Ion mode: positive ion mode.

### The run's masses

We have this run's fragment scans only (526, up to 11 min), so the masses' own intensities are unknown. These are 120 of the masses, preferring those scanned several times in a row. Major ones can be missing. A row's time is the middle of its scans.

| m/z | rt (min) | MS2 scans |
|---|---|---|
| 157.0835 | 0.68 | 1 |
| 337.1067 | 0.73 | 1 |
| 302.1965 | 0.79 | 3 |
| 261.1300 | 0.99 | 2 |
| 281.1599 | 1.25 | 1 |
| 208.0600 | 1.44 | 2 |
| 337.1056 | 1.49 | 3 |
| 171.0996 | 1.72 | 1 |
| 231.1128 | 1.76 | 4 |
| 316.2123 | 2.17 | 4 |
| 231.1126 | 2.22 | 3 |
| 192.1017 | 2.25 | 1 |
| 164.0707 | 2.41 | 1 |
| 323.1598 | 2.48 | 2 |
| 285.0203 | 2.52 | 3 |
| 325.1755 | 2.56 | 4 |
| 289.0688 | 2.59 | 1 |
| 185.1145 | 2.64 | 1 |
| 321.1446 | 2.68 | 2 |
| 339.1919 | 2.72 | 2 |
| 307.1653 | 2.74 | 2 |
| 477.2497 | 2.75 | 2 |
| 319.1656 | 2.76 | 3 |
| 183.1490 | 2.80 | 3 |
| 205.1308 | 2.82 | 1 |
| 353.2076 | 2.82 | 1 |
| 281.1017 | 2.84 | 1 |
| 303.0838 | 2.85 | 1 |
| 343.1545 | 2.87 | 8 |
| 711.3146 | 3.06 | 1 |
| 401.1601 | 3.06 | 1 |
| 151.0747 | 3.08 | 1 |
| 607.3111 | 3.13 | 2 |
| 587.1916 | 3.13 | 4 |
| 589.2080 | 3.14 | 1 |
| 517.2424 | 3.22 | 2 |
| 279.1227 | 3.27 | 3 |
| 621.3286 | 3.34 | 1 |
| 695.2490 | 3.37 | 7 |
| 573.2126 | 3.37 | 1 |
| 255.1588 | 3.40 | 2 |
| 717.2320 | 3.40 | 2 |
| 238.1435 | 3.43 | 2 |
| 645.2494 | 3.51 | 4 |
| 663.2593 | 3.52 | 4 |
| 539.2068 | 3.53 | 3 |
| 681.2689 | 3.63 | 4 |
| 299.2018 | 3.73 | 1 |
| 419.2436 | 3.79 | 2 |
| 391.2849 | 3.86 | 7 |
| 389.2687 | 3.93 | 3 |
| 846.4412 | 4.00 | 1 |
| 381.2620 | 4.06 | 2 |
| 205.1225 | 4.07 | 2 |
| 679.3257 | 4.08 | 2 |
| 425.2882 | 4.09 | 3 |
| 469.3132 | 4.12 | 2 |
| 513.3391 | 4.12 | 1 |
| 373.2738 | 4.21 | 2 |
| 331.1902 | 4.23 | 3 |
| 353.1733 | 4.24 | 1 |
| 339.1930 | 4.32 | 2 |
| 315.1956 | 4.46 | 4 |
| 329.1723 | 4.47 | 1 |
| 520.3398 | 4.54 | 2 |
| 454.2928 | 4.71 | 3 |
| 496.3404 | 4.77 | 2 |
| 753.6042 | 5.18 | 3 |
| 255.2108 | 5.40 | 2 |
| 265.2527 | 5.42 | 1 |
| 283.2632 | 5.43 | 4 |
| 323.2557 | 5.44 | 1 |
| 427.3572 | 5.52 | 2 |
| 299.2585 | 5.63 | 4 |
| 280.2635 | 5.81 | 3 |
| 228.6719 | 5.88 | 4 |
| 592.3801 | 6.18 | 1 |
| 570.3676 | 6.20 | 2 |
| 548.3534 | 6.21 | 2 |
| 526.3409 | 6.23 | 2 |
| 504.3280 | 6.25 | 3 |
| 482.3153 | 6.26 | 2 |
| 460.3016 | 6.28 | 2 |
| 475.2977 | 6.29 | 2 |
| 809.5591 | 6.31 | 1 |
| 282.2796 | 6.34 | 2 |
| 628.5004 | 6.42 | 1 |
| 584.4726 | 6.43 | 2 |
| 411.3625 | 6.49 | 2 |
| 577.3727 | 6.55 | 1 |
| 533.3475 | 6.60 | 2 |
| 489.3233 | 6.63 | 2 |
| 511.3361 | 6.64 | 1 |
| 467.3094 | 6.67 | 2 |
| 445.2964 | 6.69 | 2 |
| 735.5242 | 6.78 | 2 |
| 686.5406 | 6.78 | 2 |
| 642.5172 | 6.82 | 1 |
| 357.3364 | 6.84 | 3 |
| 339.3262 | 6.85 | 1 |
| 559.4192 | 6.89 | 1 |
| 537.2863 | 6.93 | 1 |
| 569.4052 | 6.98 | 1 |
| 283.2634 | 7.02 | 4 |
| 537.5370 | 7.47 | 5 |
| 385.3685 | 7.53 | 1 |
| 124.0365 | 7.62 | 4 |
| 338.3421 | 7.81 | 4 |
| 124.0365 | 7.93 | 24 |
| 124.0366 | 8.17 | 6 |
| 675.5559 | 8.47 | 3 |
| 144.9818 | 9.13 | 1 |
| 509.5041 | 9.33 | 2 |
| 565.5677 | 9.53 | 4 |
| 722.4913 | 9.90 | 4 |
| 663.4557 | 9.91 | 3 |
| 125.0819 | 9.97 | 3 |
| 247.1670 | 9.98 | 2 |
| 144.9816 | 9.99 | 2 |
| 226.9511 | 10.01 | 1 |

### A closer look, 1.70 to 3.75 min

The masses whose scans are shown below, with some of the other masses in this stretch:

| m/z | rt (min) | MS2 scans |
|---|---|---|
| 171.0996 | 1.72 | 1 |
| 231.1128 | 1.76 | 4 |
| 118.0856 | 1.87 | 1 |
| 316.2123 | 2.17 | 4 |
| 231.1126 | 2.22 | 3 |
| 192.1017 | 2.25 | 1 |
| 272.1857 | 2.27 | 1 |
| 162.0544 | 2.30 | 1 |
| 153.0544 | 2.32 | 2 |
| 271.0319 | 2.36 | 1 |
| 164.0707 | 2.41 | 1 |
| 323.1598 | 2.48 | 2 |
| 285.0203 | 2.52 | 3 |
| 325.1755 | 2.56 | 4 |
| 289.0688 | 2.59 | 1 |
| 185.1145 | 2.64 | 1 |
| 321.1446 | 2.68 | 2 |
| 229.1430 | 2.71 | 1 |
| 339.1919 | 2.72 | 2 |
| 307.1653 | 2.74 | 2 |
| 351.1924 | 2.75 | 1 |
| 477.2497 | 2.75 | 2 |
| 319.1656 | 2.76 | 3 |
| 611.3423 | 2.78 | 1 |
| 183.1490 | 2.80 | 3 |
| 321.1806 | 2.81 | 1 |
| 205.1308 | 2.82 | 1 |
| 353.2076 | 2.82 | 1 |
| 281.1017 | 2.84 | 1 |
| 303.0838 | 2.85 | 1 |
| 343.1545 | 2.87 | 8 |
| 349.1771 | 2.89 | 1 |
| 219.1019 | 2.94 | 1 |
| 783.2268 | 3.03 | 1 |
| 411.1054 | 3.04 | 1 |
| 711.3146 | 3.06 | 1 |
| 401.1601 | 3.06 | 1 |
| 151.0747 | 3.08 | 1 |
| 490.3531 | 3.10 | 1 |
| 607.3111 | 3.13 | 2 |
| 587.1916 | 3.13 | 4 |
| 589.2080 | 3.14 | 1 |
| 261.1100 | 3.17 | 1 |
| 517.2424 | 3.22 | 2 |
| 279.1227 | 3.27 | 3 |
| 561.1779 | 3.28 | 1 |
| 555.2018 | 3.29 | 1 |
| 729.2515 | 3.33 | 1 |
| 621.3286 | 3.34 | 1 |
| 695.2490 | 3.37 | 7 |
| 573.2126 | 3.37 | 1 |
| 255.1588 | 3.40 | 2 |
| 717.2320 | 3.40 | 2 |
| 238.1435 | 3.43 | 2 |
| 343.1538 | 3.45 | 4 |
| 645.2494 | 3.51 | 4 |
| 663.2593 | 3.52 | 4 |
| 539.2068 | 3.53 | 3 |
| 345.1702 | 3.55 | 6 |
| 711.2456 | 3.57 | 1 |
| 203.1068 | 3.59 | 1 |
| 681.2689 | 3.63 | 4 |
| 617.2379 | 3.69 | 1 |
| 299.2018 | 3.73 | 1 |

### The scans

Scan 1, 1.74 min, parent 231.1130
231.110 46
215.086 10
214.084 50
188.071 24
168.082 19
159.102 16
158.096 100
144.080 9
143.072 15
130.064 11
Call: Neutral formula C13H14N2O2 ([M+H]+); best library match Tetrahydroharman-3-carboxylic acid, SMILES CC1NC(C(=O)O)Cc2c1[nH]c1ccccc21. Compound class: Harmala alkaloids.
Annotated peaks: 231.110 C13H15N2O2+ precursor; 188.071 C11H10NO2+ (C2H5N lost); 158.096 C11H12N+ (C2H3NO2 lost); 144.080 C10H10N+ (C3H5NO2 lost); 143.072 C10H9N+•

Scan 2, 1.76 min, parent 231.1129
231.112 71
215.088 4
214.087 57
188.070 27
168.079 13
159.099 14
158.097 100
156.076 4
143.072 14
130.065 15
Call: Putatively Tetrahydroharman-3-carboxylic acid (C13H14N2O2, [M+H]+): c1cccc2[nH]c3c(c12)CC(C(=O)O)NC3C. Compound class: Alkaloids and derivatives > Harmala alkaloids.
Annotated peaks: 231.112 C13H15N2O2+ precursor; 214.087 C13H12NO2+ (NH3 lost); 188.070 C11H10NO2+ (C2H5N lost); 158.097 C11H12N+ (C2H3NO2 lost); 143.072 C10H9N+•; 130.065 C9H8N+ indolylmethyl (quinolinium)

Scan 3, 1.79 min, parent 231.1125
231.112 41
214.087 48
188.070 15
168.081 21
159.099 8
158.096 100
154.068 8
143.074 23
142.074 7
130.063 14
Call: C13H14N2O2, [M+H]+: Tetrahydroharman-3-carboxylic acid or an isomer (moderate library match). CC1NC(C(=O)O)Cc2c1[nH]c1ccccc21. Belongs to Alkaloids and derivatives / Harmala alkaloids.
Annotated peaks: 231.112 C13H15N2O2+ precursor; 214.087 C13H12NO2+ (NH3 lost); 188.070 C11H10NO2+ (C2H5N lost); 168.081 C12H10N+ (CH5NO2 lost); 158.096 C11H12N+ (C2H3NO2 lost); 143.074 C10H9N+•

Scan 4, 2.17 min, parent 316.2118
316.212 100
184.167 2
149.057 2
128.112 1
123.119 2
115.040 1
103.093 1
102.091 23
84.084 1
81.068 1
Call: C16H30NO5+; most likely C16H29NO5 as [M+H]+. No structure assigned. A better scan would help confirm this. (p = 0.83).
Structure candidates for C16H29NO5 [M+H]+, most likely first: COC(=O)CCC(=O)OCCN1C(C)(C)CC(O)CC1(C)C 0.17; COC(=O)CCC(=O)OC1CC(C)(C)N(CCO)C(C)(C)C1 (in silico) 0.04; something else 0.79
Annotated peaks: 316.212 C16H30NO5+ precursor; 102.091 C5H12NO+

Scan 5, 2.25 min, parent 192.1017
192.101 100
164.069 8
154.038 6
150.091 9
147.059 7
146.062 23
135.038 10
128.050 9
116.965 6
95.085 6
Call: Best ion formula, uncertain: C11H14NO2+.

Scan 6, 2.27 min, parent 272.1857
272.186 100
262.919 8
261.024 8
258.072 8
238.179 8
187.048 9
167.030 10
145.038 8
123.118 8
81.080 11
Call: Best ion formula, uncertain: C14H26NO4+. A better scan would help confirm this.

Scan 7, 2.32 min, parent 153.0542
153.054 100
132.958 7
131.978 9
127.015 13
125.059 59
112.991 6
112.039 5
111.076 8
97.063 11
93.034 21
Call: C8H9O3+; most likely C8H8O3 as [M+H]+. No structure assigned. (p = 0.96).
Structure candidates, most likely first: Vanillin, COc1cc(C=O)ccc1O as [M+H]+ 0.33; Penicillic acid, C=C(C)C(=O)C(=CC(=O)O)OC as [M+H-H2O]+ 0.09; 3,6-dimethyl-2H-furo[3,2-b]furan-5-one, CC1=C2OC(=O)C(C)=C2OC1 as [M+H]+ 0.06; something else 0.52
Annotated peaks: 153.054 C8H9O3+ precursor; 125.059 C7H9O2+ (CO lost); 93.034 C6H5O+ (C2H4O2 lost)

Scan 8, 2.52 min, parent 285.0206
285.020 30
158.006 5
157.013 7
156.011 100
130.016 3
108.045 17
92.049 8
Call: C10H9ClN4O2S, seen as [M+H]+; assigned to Sulfachloropyridazine, Nc1ccc(S(=O)(=O)Nc2ccc(Cl)nn2)cc1. (p = 0.91). Class: Benzene and substituted derivatives.
Structure candidates for C10H9ClN4O2S [M+H]+, most likely first: Sulfachloropyridazine, Nc1ccc(S(=O)(=O)Nc2ccc(Cl)nn2)cc1 0.91; Sulfaclozine, Nc1ccc(S(=O)(=O)Nc2cncc(Cl)n2)cc1 0.04; something else 0.05
Annotated peaks: 285.020 C10H10ClN4O2S+ precursor; 156.011 C6H6NO2S+ (piece *S(=O)(=O)c1ccc(N)cc1); 108.045 C6H6NO+ (C4H4ClN3OS lost); 92.049 C6H6N+ (piece *c1ccc(N)cc1)

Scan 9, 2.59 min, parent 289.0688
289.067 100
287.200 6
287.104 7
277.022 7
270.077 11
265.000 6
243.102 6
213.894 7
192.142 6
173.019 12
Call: Best ion formula, uncertain: C13H14NaO6+. This ion alone may not settle the call.

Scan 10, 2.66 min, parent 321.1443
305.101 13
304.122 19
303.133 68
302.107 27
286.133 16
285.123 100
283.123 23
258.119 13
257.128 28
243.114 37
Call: C16H21N2O5+; most likely C16H20N2O5 as [M+H]+. No structure assigned. (p = 0.79).
Structure candidates for C16H20N2O5 [M+H]+, most likely first: 5-(3-carboxypropanoylamino)-2-piperidin-1-ylbenzoic acid, O=C(O)CCC(=O)Nc1ccc(N2CCCCC2)c(C(=O)O)c1 0.19; Cc1ncc(CO)c(Cc2nc(C)c(O)c(CO)c2CO)c1O 0.06; something else 0.75
Annotated peaks: 303.133 C16H19N2O4+ (H2O lost); 285.123 C16H17N2O3+ (2 H2O lost); 258.119 C11H18N2O5+•; 257.128 C15H17N2O2+ (CH2O2 + H2O lost)

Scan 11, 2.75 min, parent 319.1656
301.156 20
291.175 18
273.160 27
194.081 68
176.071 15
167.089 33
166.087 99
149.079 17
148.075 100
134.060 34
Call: C17H23N2O4+; most likely C17H22N2O4 as [M+H]+. No structure assigned. (p = 0.91).
Annotated peaks: 301.156 C17H21N2O3+ (H2O lost); 273.160 C16H21N2O2+ (CH2O2 lost); 194.081 C10H12NO3+ (C7H11NO lost); 176.071 C10H10NO2+ (C7H13NO2 lost); 166.087 C9H12NO2+ (C8H11NO2 lost); 148.075 C9H10NO+ (C8H13NO3 lost); 134.060 C8H8NO+ (C9H15NO3 lost)

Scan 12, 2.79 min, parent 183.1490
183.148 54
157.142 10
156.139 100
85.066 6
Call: C10H19N2O+; most likely C10H18N2O as [M+H]+. No structure assigned. (p = 0.96).
Annotated peaks: 183.148 C10H19N2O+ precursor; 156.139 C9H18NO+ (HCN lost); 85.066 C5H9O+ (C5H10N2 lost)

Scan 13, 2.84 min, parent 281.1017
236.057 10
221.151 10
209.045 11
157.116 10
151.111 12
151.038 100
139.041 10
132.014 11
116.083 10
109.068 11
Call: Best ion formula, uncertain: C14H17O6+. (p = 0.55).
Annotated peaks: 209.045 C10H9O5+ (C4H8O lost); 151.111 C10H15O+ (C4H2O5 lost); 151.038 C8H7O3+ (C6H10O3 lost)

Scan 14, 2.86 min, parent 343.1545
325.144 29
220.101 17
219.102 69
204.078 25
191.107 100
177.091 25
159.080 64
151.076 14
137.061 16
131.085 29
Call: Ion formula C20H23O5+; adduct and structure open. (p = 1.00).
Annotated peaks: 325.144 C20H21O4+ (H2O lost); 219.102 C13H15O3+ (C7H8O2 lost); 204.078 C12H12O3+•; 191.107 C12H15O2+ (C8H8O3 lost); 177.091 C11H13O2+ (C9H10O3 lost); 159.080 C11H11O+ (C9H12O4 lost); 151.076 C9H11O2+ (C11H12O3 lost); 137.061 C8H9O2+; 131.085 C10H11+

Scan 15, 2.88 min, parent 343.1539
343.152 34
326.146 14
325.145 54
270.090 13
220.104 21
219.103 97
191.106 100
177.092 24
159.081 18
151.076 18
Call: Ion formula C20H23O5+; adduct and structure open. (p = 1.00).
Annotated peaks: 343.152 C20H23O5+ precursor; 325.145 C20H21O4+ (H2O lost); 219.103 C13H15O3+ (C7H8O2 lost); 191.106 C12H15O2+ (C8H8O3 lost); 177.092 C11H13O2+ (C9H10O3 lost); 159.081 C11H11O+ (C9H12O4 lost); 151.076 C9H11O2+ (C11H12O3 lost)

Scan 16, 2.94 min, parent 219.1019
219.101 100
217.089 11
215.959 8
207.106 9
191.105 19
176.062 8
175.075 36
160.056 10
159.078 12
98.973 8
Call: Best ion formula, uncertain: C13H15O3+.

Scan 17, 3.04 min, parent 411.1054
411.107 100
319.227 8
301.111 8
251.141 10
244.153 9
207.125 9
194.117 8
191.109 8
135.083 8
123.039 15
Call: Not annotated.

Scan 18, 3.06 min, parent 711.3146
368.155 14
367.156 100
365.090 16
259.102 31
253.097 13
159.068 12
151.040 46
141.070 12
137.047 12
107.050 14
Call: Fragments with one fitting formula: 141.070 C11H9+, 107.050 C7H7O+.

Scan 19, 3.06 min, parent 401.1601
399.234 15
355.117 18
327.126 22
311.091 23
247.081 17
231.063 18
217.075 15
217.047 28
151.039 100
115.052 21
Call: C22H25O7+; most likely C22H24O7 as [M+H]+. No structure assigned.

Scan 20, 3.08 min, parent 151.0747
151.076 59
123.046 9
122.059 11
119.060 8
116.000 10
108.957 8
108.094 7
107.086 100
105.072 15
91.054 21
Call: C9H11O2+; most likely C9H10O2 as [M+H]+. No structure assigned. (p = 0.89). Class: Benzene and substituted derivatives. A better scan would help confirm this.
Structure candidates for C9H10O2 [M+H]+, most likely first: 3,4-Dimethylbenzoic acid, Cc1ccc(C(=O)O)cc1C 0.21; Hydrocinnamic acid, O=C(O)CCc1ccccc1 0.08; 3,5-dimethylbenzoic acid, Cc1cc(C)cc(C(=O)O)c1 0.07; 2,3-dimethylbenzoic acid, Cc1cccc(C(=O)O)c1C 0.06; 2,4-dimethylbenzoic acid, Cc1ccc(C(=O)O)c(C)c1 0.05; something else 0.53
Annotated peaks: 151.076 C9H11O2+ precursor; 107.086 C8H11+ (CO2 lost); 91.054 C7H7+ (C2H4O2 lost)

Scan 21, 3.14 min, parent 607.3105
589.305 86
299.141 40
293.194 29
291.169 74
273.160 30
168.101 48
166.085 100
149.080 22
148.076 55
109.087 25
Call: Best ion formula, uncertain: C33H43N4O7+. A better scan would help confirm this. (p = 0.82).
Annotated peaks: 589.305 C33H41N4O6+ (H2O lost); 291.169 C16H23N2O3+; 273.160 C16H21N2O2+; 168.101 C9H14NO2+; 166.085 C9H12NO2+; 148.076 C9H10NO+

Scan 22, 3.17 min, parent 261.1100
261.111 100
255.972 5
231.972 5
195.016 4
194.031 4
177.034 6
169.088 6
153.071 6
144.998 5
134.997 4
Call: Ion formula C13H18NaO4+; adduct and structure open. This ion alone may not settle the call.

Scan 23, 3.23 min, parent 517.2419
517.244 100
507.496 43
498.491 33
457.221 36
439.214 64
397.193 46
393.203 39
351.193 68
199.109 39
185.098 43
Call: Ion formula C28H37O9+; adduct and structure open. A better scan would help confirm this. Some main peaks are unassigned, so the spectrum may be mixed.

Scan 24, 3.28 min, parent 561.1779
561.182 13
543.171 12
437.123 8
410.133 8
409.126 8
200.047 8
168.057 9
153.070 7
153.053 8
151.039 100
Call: No annotation.

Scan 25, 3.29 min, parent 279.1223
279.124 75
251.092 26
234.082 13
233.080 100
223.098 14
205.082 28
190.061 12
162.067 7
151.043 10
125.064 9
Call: C15H19O5+; most likely C15H18O5 as [M+H]+. No structure assigned. A better scan would help confirm this. (p = 0.71).
Annotated peaks: 279.124 C15H19O5+ precursor; 251.092 C13H15O5+ (C2H4 lost); 233.080 C13H13O4+ (C2H6O lost); 190.061 C11H10O3+•

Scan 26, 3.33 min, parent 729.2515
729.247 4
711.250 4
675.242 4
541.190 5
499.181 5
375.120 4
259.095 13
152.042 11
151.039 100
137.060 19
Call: C40H41O13+; most likely C40H40O13 as [M+H]+. No structure assigned. (p = 0.81).
Annotated peaks: 729.247 C40H41O13+ precursor; 541.190 C25H33O13+ (C15H8 lost); 499.181 C23H31O12+; 259.095 C15H15O4+; 151.039 C8H7O3+; 137.060 C8H9O2+

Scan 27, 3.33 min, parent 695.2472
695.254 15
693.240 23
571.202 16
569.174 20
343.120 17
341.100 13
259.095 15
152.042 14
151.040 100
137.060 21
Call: Ion formula C40H39O11+; adduct and structure open. A better scan would help confirm this. (p = 0.93).
Annotated peaks: 695.254 C40H39O11+ precursor; 341.100 C19H17O6+; 259.095 C15H15O4+; 151.040 C8H7O3+; 137.060 C8H9O2+

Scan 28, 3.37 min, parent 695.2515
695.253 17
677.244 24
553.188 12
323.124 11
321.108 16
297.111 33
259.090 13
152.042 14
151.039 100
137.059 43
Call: Ion formula C40H39O11+; adduct and structure open. (p = 0.95).
Annotated peaks: 695.253 C40H39O11+ precursor; 553.188 C33H29O8+ (C7H10O3 lost); 297.111 C18H17O4+; 151.039 C8H7O3+; 137.059 C8H9O2+

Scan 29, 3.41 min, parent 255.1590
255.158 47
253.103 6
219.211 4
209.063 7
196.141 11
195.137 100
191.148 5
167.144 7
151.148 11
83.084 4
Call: C14H23O4+; most likely C14H22O4 as [M+H]+. No structure assigned. A better scan would help confirm this. (p = 0.85).
Annotated peaks: 255.158 C14H23O4+ precursor; 195.137 C12H19O2+ (C2H4O2 lost); 151.148 C11H19+ (C3H4O4 lost)

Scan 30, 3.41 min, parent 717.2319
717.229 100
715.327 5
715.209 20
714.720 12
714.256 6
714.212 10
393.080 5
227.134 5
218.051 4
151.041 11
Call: Ion formula C40H38NaO11+; adduct and structure open. This ion alone may not settle the call.

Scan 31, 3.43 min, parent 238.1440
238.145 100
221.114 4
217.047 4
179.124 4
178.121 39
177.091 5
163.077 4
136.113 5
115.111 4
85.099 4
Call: Ion formula C13H20NO3+; adduct and structure open.

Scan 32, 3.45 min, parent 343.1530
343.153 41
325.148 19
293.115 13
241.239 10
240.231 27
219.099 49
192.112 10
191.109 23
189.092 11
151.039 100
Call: C20H23O5+; most likely C20H22O5 as [M+H]+. No structure assigned.

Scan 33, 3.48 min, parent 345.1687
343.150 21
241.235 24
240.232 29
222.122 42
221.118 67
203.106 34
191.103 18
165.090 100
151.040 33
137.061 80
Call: Fragments with one fitting formula: 137.061 C8H9O2+.

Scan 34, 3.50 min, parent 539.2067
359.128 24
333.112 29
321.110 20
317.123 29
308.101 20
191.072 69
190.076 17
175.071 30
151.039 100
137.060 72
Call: Unknown.

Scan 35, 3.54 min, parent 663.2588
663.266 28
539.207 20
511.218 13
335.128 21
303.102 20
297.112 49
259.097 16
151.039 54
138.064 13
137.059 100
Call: Best ion formula, uncertain: C40H39O9+. (p = 0.59).
Annotated peaks: 663.266 C40H39O9+ precursor; 539.207 C33H31O7+ (C7H8O2 lost); 335.128 C21H19O4+; 303.102 C20H15O3+; 297.112 C18H17O4+; 259.097 C15H15O4+; 151.039 C8H7O3+; 137.059 C8H9O2+

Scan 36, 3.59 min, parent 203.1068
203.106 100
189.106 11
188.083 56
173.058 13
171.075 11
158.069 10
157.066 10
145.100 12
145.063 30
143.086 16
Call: Best ion formula, uncertain: C13H15O2+.

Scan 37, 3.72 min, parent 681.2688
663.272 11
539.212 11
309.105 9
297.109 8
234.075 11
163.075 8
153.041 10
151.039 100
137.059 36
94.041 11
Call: Best ion formula, uncertain: C40H41O10+. (p = 0.58).
Structure candidates for C40H40O10 [M+H]+, most likely first: Ramonanin B, (rel)-, C=C1C(c2ccc(O)c(OC)c2)OC(c2ccc(O)c(OC)c2)C12CCC1=C(C2)C(c2ccc(O)c(OC)c2)OC1c1ccc(O)c(OC)c1 0.43; something else 0.57
Annotated peaks: 163.075 C10H11O2+; 151.039 C8H7O3+; 137.059 C8H9O2+; 94.041 C6H6O+•

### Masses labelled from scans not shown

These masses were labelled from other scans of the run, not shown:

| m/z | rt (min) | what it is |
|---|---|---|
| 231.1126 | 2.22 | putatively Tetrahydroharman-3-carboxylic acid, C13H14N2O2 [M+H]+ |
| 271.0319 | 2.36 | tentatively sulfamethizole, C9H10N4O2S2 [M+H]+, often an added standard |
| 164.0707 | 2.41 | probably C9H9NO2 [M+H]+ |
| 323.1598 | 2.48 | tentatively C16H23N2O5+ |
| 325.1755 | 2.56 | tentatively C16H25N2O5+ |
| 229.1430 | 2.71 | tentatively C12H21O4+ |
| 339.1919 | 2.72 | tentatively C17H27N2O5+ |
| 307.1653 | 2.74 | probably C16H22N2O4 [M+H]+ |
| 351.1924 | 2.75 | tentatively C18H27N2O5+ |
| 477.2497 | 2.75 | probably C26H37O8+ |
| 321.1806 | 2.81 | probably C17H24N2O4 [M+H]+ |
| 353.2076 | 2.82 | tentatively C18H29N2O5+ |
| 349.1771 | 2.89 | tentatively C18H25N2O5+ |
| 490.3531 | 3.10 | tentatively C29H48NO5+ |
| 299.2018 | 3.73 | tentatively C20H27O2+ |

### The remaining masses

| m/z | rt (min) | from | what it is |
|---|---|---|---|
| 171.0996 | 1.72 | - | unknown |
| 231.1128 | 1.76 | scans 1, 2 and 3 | putatively Tetrahydroharman-3-carboxylic acid, C13H14N2O2 [M+H]+ |
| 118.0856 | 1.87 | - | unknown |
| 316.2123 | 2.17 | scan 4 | probably C16H29NO5 [M+H]+ |
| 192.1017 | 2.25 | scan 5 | tentatively C11H14NO2+ |
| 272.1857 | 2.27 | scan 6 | tentatively C14H26NO4+ |
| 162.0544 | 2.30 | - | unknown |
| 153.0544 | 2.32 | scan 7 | probably C8H8O3 [M+H]+ |
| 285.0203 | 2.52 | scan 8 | Sulfachloropyridazine, C10H9ClN4O2S [M+H]+, often an added standard |
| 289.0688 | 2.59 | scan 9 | tentatively C13H14NaO6+ |
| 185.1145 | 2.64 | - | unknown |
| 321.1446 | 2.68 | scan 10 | probably C16H20N2O5 [M+H]+ |
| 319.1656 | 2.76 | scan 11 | probably C17H22N2O4 [M+H]+ |
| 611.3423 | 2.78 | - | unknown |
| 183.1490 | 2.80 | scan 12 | probably C10H18N2O [M+H]+ |
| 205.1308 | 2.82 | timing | probably [M+Na]+ of the molecule that gives 183.1490 (C10H18N2O) |
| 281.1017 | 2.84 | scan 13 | tentatively C14H17O6+ |
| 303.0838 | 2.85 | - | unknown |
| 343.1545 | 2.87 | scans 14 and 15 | C20H23O5+ |
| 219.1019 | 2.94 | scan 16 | tentatively C13H15O3+ |
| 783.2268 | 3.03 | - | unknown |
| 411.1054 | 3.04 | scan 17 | unknown |
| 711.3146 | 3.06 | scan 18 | unknown |
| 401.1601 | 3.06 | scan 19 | probably C22H24O7 [M+H]+ |
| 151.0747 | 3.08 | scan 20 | probably C9H10O2 [M+H]+ |
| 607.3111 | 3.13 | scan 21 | tentatively C33H43N4O7+ |
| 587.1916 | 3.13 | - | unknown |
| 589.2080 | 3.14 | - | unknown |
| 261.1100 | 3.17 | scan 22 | probably C13H18NaO4+ |
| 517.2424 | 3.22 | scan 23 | probably C28H37O9+ (the spectrum may be mixed) |
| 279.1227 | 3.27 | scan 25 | probably C15H18O5 [M+H]+ |
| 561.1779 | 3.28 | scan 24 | unknown |
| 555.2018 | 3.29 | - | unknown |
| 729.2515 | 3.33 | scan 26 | probably C40H40O13 [M+H]+ |
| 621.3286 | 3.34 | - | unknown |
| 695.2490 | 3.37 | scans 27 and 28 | probably C40H39O11+ |
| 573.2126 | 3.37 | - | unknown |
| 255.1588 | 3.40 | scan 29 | probably C14H22O4 [M+H]+ |
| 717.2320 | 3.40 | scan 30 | probably C40H38NaO11+ |
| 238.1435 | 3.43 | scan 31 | probably C13H20NO3+ |
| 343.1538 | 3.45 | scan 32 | probably C20H22O5 [M+H]+ |
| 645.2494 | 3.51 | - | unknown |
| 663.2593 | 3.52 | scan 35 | tentatively C40H39O9+ |
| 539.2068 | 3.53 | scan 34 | unknown |
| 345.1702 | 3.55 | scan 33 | unknown |
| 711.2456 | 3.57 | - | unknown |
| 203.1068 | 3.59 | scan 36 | tentatively C13H15O2+ |
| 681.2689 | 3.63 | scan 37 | tentatively C40H41O10+ |
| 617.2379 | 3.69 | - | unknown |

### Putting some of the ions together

- At 2.80 min, 2 masses probably come from one molecule, C10H18N2O: 183.1490 [M+H]+ and 205.1308 [M+Na]+.